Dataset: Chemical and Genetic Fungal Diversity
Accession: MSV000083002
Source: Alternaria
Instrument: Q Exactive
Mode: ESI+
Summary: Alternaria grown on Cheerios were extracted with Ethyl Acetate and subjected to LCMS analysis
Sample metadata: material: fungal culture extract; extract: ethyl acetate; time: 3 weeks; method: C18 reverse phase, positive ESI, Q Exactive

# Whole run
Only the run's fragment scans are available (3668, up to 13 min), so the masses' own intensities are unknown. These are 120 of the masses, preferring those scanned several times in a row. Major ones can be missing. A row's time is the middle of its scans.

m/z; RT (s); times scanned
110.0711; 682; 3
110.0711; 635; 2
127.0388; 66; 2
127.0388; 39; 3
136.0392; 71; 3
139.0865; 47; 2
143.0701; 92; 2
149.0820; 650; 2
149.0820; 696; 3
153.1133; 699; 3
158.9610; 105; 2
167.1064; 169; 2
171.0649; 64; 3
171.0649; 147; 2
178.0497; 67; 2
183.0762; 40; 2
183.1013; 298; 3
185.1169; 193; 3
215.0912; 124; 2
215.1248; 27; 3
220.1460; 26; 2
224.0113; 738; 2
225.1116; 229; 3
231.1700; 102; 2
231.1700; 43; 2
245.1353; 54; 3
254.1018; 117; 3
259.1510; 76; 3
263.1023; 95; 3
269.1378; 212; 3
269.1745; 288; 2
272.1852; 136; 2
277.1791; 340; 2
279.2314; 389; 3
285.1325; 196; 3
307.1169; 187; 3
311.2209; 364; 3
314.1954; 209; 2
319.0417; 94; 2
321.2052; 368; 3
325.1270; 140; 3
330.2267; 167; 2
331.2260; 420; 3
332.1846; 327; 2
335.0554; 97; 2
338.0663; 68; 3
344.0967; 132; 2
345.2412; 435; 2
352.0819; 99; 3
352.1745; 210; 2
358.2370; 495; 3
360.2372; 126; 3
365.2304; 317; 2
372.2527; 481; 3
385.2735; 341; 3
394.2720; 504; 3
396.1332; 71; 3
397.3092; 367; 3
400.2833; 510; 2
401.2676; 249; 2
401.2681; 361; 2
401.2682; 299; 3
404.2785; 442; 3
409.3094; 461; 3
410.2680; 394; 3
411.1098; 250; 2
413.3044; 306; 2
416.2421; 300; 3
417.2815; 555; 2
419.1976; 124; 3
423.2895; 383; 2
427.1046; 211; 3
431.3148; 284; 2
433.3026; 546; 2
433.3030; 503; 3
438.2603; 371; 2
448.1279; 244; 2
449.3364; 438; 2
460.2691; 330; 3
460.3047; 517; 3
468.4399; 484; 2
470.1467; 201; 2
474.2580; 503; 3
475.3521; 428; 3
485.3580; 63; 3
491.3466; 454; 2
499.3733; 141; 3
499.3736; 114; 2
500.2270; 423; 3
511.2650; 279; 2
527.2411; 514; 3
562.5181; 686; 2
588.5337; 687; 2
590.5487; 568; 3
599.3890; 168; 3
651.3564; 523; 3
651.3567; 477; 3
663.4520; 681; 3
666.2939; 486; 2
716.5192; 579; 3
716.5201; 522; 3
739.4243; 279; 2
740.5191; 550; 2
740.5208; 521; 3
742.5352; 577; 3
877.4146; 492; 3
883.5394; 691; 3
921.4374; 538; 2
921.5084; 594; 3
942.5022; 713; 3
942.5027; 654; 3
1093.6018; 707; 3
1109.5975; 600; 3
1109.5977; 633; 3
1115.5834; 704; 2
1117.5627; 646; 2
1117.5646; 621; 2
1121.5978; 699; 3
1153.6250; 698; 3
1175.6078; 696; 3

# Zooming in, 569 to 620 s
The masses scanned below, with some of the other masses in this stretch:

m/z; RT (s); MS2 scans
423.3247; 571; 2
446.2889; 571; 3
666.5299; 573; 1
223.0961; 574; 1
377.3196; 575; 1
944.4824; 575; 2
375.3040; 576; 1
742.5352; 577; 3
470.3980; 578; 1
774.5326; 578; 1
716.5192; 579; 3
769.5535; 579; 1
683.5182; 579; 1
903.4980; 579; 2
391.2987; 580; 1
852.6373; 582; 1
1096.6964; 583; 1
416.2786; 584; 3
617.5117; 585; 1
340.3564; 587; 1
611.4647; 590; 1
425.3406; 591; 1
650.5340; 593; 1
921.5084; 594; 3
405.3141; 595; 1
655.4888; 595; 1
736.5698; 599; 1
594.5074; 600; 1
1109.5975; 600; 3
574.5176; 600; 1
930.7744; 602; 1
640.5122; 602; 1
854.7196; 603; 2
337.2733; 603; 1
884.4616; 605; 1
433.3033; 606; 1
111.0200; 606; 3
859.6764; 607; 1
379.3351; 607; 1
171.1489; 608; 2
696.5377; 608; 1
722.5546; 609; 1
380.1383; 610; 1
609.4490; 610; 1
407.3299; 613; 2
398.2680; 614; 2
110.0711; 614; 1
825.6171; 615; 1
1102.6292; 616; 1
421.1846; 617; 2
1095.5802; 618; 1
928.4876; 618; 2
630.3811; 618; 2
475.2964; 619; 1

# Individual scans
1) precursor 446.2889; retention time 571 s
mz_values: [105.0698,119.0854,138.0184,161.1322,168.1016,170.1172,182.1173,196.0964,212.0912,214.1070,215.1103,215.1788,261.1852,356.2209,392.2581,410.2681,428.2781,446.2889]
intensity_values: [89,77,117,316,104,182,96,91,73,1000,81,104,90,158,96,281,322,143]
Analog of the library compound (CCC(C)c1c(O)c(C(=O)C2C3C(C)CC(C)CC3C=CC2C2(C)OC2C)c(O)n1C); mass difference +15.9949, +O. That gives C26H39NO5 ([M+H]+). The scaffold is a hypothesis.
Peak assignments: 446.2889: precursor; 428.2781: C26H38NO4+ (loss of H2O); 410.2681: C26H36NO3+ (loss of 2 H2O); 356.2209: C22H30NO3+ (loss of C4H10O2); 261.1852: C17H25O2+; 215.1788: C16H23+; 214.1070: C10H16NO4+; 212.0912: C10H14NO4+; 196.0964: C10H14NO3+; 182.1173: C10H16NO2+; 170.1172: C9H16NO2+; 168.1016: C9H14NO2+; 161.1322: C12H17+; 119.0854: C9H11+; 105.0698: C8H9+

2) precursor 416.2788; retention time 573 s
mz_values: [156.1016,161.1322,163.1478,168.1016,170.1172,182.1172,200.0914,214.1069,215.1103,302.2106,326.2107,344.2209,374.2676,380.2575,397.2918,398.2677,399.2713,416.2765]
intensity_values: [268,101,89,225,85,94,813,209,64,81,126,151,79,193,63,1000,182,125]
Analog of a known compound (CCC(C)c1c(O)c(C(=O)C2C3C(C)CC(C)CC3C=CC2C2(C)OC2C)c(O)n1C); mass difference -14.0157, -CH2. Likely C25H37NO4, observed as [M+H]+. Likely change: one CH2 fewer (demethylated form or lower homolog). The formula is firmer than the structure.
Peak assignments: 416.2765: precursor; 398.2677: C25H36NO3+ (loss of H2O); 380.2575: C25H34NO2+ (loss of 2 H2O); 374.2676: C23H36NO3+ (loss of C2H2O); 344.2209: C21H30NO3+ (loss of C4H8O); 326.2107: C21H28NO2+ (loss of C4H10O2); 302.2106: C19H28NO2+; 214.1069: C10H16NO4+; 200.0914: C9H14NO4+; 182.1172: C10H16NO2+; 170.1172: C9H16NO2+; 168.1016: C9H14NO2+; 163.1478: C12H19+; 161.1322: C12H17+; 156.1016: C8H14NO2+

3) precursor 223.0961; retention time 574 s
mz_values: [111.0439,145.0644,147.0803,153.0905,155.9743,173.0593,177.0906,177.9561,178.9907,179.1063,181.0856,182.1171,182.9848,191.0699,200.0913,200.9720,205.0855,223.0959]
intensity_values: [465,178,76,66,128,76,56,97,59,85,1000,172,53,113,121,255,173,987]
Likely formula C12H14O4 ([M+H]+, ion C12H15O4+). (p = 0.82).
Peak assignments: 223.0959: precursor; 205.0855: C12H13O3+ (loss of H2O); 191.0699: C11H11O3+ (loss of CH4O); 181.0856: C10H13O3+ (loss of C2H2O); 179.1063: C11H15O2+ (loss of CO2); 177.0906: C11H13O2+ (loss of CH2O2); 173.0593: C11H9O2+; 153.0905: C9H13O2+ (loss of C3H2O2); 147.0803: C10H11O+ (loss of C2H4O3); 145.0644: C10H9O+ (loss of C2H6O3); 111.0439: C6H7O2+

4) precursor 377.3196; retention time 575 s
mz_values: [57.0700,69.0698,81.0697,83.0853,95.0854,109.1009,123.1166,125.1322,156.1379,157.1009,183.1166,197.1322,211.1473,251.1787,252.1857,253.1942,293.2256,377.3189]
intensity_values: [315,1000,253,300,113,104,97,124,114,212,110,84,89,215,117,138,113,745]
The ion is C28H41+. (p = 1.00).
Peak assignments: 377.3189: precursor; 293.2256: C22H29+ (loss of C6H12); 253.1942: C19H25+; 251.1787: C19H23+; 211.1473: C16H19+; 197.1322: C15H17+; 183.1166: C14H15+; 157.1009: C12H13+; 125.1322: C9H17+; 123.1166: C9H15+; 109.1009: C8H13+; 95.0854: C7H11+; 83.0853: C6H11+; 81.0697: C6H9+; 69.0698: C5H9+; 57.0700: C4H9+

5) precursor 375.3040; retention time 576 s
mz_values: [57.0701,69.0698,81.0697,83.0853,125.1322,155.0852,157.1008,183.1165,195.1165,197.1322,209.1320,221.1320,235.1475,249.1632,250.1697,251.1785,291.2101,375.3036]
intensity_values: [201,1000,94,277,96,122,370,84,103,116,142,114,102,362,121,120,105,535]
The ion is C28H39+. (p = 1.00).
Peak assignments: 375.3036: precursor; 291.2101: C22H27+ (loss of C6H12); 251.1785: C19H23+; 249.1632: C19H21+; 235.1475: C18H19+; 221.1320: C17H17+; 209.1320: C16H17+; 197.1322: C15H17+; 195.1165: C15H15+; 183.1165: C14H15+; 157.1008: C12H13+; 155.0852: C12H11+; 125.1322: C9H17+; 83.0853: C6H11+; 81.0697: C6H9+; 69.0698: C5H9+; 57.0701: C4H9+

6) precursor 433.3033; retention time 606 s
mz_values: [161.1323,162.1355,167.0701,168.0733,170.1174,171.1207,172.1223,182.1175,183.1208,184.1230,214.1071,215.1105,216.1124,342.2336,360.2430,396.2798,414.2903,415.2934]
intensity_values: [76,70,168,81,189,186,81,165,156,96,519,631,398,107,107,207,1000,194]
Low-mass fragments fit 170.1174 C9H16NO2+, 167.0701 C9H11O3+, 161.1323 C12H17+.

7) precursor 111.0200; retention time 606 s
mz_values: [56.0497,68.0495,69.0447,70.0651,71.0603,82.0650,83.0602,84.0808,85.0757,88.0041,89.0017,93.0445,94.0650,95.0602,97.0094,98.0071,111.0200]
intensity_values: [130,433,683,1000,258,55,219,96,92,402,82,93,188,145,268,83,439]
No annotation.

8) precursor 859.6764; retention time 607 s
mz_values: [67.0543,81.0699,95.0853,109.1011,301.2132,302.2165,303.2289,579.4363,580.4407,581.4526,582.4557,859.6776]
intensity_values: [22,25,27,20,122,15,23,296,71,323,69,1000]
Ion formula probably C54H92NaO6+. (p = 0.61).
Peak assignments: 859.6776: precursor; 581.4526: C36H62NaO4+; 579.4363: C36H60NaO4+; 303.2289: C18H32NaO2+; 301.2132: C18H30NaO2+; 109.1011: C8H13+; 95.0853: C7H11+; 81.0699: C6H9+; 67.0543: C5H7+

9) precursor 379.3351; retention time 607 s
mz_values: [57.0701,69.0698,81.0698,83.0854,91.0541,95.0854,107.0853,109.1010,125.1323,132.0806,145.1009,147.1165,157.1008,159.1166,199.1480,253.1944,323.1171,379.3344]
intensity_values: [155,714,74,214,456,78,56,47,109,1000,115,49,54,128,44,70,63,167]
The ion is C28H43+. (p = 1.00).
Peak assignments: 379.3344: precursor; 253.1944: C19H25+; 199.1480: C15H19+; 159.1166: C12H15+; 157.1008: C12H13+; 147.1165: C11H15+; 145.1009: C11H13+; 125.1323: C9H17+; 109.1010: C8H13+; 107.0853: C8H11+; 95.0854: C7H11+; 91.0541: C7H7+; 83.0854: C6H11+; 81.0698: C6H9+; 69.0698: C5H9+; 57.0701: C4H9+
Candidates, with the chance of each: Ergosterol, CC(C)C(C)C=CC(C)C1CCC2C3=CC=C4CC(O)CCC4(C)C3CCC21C as [M+H-H2O]+ 0.26; CC(C)C(C)C=CC(C)C1CCC2C3C(O)C=C4CC(O)CCC4(C)C3CCC12C as [M+H-2H2O]+ 0.08; CC1=C(C=CC2=CCCC3(C)C2CCC3C(C)C=CC(C)C(C)C)CC(O)CC1 as [M+H-H2O]+ 0.04; ergosta-7,22-diene-3beta,6beta-diol, CC(C)C(C)C=CC(C)C1CCC2C3=CC(O)C4CC(O)CCC4(C)C3CCC21C as [M+H-2H2O]+ 0.03; other 0.59

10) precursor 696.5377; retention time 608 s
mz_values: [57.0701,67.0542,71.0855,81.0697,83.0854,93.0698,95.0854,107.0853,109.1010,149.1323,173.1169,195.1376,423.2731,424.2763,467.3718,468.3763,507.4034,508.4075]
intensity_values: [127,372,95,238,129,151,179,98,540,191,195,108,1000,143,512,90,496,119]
Ion formula probably C40H74NO8+.
Peak assignments: 507.4034: C31H55O5+; 467.3718: C28H51O5+; 423.2731: C24H39O6+; 195.1376: C12H19O2+; 173.1169: C9H17O3+; 149.1323: C11H17+; 109.1010: C8H13+; 107.0853: C8H11+; 95.0854: C7H11+; 93.0698: C7H9+; 83.0854: C6H11+; 81.0697: C6H9+; 71.0855: C5H11+; 67.0542: C5H7+; 57.0701: C4H9+

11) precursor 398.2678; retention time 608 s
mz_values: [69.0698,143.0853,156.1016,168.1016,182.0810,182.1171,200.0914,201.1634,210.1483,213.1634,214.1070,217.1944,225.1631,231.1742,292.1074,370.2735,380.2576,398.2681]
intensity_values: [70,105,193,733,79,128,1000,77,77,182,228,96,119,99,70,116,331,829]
Ion formula probably C25H36NO3+. (p = 0.59).
Peak assignments: 398.2681: precursor; 380.2576: C25H34NO2+ (loss of H2O); 370.2735: C24H36NO2+ (loss of CO); 231.1742: C16H23O+; 225.1631: C17H21+; 217.1944: C16H25+; 213.1634: C16H21+; 210.1483: C12H20NO2+; 201.1634: C15H21+; 182.1171: C10H16NO2+; 182.0810: C9H12NO3+; 168.1016: C9H14NO2+; 156.1016: C8H14NO2+; 143.0853: C11H11+; 69.0698: C5H9+
Candidates, with the chance of each: CC1CC(C)C2C(C=CC(C3(C)OC3C)C2C(=O)C2=C(O)C(C(C)C)N(C)C2=O)C1 as [M+H-H2O]+ 0.14; CC=C(C)C1C(C)=CC2C=CCC(C)C2C1C(O)=C1C(=O)C(C(C)C)N(C)C1=O as [M+H]+ (in silico) 0.04; other 0.82

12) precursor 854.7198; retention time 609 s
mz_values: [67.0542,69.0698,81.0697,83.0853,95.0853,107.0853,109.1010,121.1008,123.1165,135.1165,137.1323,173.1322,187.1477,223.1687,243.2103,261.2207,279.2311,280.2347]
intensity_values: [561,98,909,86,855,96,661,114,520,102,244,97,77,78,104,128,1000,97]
Likely formula C54H92O6 ([M+NH4]+, ion C54H96NO6+). A better scan would help confirm this. (p = 0.71).
Peak assignments: 279.2311: C18H31O2+; 261.2207: C18H29O+; 243.2103: C18H27+; 223.1687: C14H23O2+; 187.1477: C14H19+; 173.1322: C13H17+; 137.1323: C10H17+; 135.1165: C10H15+; 123.1165: C9H15+; 121.1008: C9H13+; 109.1010: C8H13+; 107.0853: C8H11+; 95.0853: C7H11+; 83.0853: C6H11+; 81.0697: C6H9+; 69.0698: C5H9+; 67.0542: C5H7+

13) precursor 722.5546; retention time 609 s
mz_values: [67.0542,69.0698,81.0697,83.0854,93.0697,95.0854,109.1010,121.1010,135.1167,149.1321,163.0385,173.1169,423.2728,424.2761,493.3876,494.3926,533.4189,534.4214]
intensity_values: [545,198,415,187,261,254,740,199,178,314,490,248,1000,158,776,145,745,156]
Ion formula probably C42H76NO8+.
Peak assignments: 533.4189: C33H57O5+; 493.3876: C30H53O5+; 423.2728: C24H39O6+; 173.1169: C9H17O3+; 163.0385: C9H7O3+; 149.1321: C11H17+; 135.1167: C10H15+; 121.1010: C9H13+; 109.1010: C8H13+; 95.0854: C7H11+; 93.0697: C7H9+; 83.0854: C6H11+; 81.0697: C6H9+; 69.0698: C5H9+; 67.0542: C5H7+

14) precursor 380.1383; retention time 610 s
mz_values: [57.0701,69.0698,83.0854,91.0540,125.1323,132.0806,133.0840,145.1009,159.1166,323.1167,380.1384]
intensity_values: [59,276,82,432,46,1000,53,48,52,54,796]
[M+H]+ of C24H17N3O2; probably Benzomalvin B, CN1C(=O)c2ccccc2-n2c(nc3ccccc3c2=O)C1=Cc1ccccc1 or a near isomer. (p = 0.83). Class: Pyrimidodiazepines.
Peak assignments: 380.1384: precursor; 323.1167: C22H15N2O+ (loss of C2H3NO); 132.0806: C9H10N+; 91.0540: C7H7+
Candidates for C24H17N3O2 [M+H]+, with the chance of each: Benzomalvin B, CN1C(=O)c2ccccc2-n2c(nc3ccccc3c2=O)C1=Cc1ccccc1 0.30; other 0.70

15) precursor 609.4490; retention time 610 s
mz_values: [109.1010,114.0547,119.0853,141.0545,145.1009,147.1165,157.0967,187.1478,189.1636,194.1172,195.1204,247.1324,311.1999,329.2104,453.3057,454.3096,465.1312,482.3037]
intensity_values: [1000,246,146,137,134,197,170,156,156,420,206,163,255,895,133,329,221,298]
Likely formula C39H60O5 ([M+H]+, ion C39H61O5+). A better scan would help confirm this. (p = 0.71).
Peak assignments: 329.2104: C21H29O3+; 311.1999: C21H27O2+; 247.1324: C15H19O3+; 189.1636: C14H21+; 187.1478: C14H19+; 147.1165: C11H15+; 145.1009: C11H13+; 141.0545: C7H9O3+; 119.0853: C9H11+; 109.1010: C8H13+

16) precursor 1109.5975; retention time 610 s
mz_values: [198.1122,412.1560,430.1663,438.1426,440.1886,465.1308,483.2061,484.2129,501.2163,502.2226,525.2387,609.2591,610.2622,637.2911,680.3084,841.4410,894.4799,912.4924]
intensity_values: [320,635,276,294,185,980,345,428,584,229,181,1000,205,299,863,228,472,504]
No annotation.

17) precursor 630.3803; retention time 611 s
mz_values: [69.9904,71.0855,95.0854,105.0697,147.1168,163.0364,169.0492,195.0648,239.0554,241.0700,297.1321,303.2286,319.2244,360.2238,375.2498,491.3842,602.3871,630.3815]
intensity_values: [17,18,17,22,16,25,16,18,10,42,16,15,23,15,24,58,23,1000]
Likely formula C31H53N5O7 ([M+Na]+, ion C31H53N5NaO7+). A better scan would help confirm this. (p = 0.84).
Peak assignments: 630.3815: precursor; 602.3871: C30H53N5NaO6+ (loss of CO); 491.3842: C29H51N2O4+; 375.2498: C21H36NaO4+; 360.2238: C15H30N5O5+; 319.2244: C18H32NaO3+; 303.2286: C18H32NaO2+; 169.0492: C8H9O4+; 163.0364: C7H8NaO3+; 147.1168: C11H15+; 105.0697: C8H9+; 95.0854: C7H11+; 71.0855: C5H11+
Candidates for C31H53N5O7 [M+Na]+, with the chance of each: CCC(C)C1NC(=O)C2CCCN2C(=O)C(C(C)CC)OC(=O)CCNC(=O)C(C)N(C)C(=O)C(C(C)CC)N(C)C1=O 0.09; CCC(C)C1N=C(O)C2CCCN2C(=O)C(CC(C)C)OC(=O)CCN=C(O)C(C)N(C)C(=O)C(C(C)CC)N(C)C1=O 0.07; CCCC1OC(=O)CCNC(=O)C(C)N(C)C(=O)C(C(C)CC)N(C)C(=O)C(C(C)CC)NC(=O)C2C(C)CCN2C1=O (in silico) 0.03; other 0.81

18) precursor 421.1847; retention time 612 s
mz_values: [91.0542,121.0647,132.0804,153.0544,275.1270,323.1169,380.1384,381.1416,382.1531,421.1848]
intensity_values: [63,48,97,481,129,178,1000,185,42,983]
Likely formula C22H28O8 ([M+H]+, ion C22H29O8+).

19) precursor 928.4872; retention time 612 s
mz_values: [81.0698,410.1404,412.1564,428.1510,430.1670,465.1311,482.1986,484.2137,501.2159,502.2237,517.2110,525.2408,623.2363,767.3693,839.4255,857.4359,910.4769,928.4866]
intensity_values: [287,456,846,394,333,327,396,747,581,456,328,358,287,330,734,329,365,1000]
Precursor loses H2O to 910.4769. Low-mass fragments fit 81.0698 C6H9+.

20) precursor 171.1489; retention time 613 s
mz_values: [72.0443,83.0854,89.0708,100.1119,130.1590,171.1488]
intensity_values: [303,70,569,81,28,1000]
Tentatively 3-Cyclohexyl-1,1-dimethylurea, CN(C)C(=O)NC1CCCCC1 (C9H18N2O, [M+H]+). (p = 0.52).
Peak assignments: 171.1488: precursor; 100.1119: C6H14N+ (loss of C3H5NO); 89.0708: C3H9N2O+ (loss of C6H10); 83.0854: C6H11+ (loss of C3H8N2O); 72.0443: C3H6NO+ (loss of C6H13N)
Candidates for C9H18N2O [M+H]+, with the chance of each: 3-Cyclohexyl-1,1-dimethylurea, CN(C)C(=O)NC1CCCCC1 0.52; other 0.48

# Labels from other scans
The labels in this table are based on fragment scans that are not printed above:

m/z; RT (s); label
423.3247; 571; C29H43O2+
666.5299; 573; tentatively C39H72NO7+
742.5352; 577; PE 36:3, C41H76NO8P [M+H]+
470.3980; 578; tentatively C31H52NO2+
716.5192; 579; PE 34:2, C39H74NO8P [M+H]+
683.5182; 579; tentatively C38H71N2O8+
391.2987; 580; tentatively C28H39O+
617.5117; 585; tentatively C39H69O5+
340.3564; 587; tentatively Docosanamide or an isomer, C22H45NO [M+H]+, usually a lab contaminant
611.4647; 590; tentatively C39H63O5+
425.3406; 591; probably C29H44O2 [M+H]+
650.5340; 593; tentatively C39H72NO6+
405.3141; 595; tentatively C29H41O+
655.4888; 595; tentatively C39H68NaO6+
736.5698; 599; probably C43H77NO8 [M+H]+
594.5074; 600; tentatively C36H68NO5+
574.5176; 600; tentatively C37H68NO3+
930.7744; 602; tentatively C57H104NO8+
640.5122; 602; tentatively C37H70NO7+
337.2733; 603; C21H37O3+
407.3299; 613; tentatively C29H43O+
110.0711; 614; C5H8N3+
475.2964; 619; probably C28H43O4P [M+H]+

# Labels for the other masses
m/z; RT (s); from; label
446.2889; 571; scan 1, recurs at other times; probably C26H39NO5 [M+H]+ (perhaps background, or a peak's tail)
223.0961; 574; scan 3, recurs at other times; probably C12H14O4 [M+H]+ (perhaps background, or a peak's tail)
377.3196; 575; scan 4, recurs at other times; C28H41+ (perhaps background, or a peak's tail)
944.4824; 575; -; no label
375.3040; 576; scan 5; C28H39+
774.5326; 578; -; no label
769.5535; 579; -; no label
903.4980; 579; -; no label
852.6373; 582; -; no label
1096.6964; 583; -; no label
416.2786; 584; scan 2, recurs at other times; probably C25H37NO4 [M+H]+ (perhaps background, or a peak's tail)
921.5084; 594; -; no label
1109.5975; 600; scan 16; no label
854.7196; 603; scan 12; probably C54H92O6 [M+NH4]+
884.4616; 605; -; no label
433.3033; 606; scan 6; no label
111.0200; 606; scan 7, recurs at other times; no label (perhaps background, or a peak's tail)
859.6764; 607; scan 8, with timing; probably [M+Na]+ of the molecule that gives 854.7196 (C54H92O6)
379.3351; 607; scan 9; C28H43+
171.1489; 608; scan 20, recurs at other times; tentatively 3-Cyclohexyl-1,1-dimethylurea, C9H18N2O [M+H]+ (perhaps background, or a peak's tail)
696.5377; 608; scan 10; tentatively C40H74NO8+
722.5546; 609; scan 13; tentatively C42H76NO8+
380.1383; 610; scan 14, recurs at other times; likely Benzomalvin B or an isomer, C24H17N3O2 [M+H]+ (perhaps background, or a peak's tail)
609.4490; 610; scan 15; probably C39H60O5 [M+H]+
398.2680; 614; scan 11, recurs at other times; tentatively C25H36NO3+ (perhaps background, or a peak's tail)
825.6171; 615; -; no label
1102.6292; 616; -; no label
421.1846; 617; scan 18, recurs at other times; probably C22H28O8 [M+H]+ (perhaps background, or a peak's tail)
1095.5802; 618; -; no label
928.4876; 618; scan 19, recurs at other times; no label (perhaps background, or a peak's tail)
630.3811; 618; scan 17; probably C31H53N5O7 [M+Na]+

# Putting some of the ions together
- At 603 s, 2 masses probably come from one molecule, C54H92O6: 854.7196 [M+NH4]+ and 859.6764 [M+Na]+.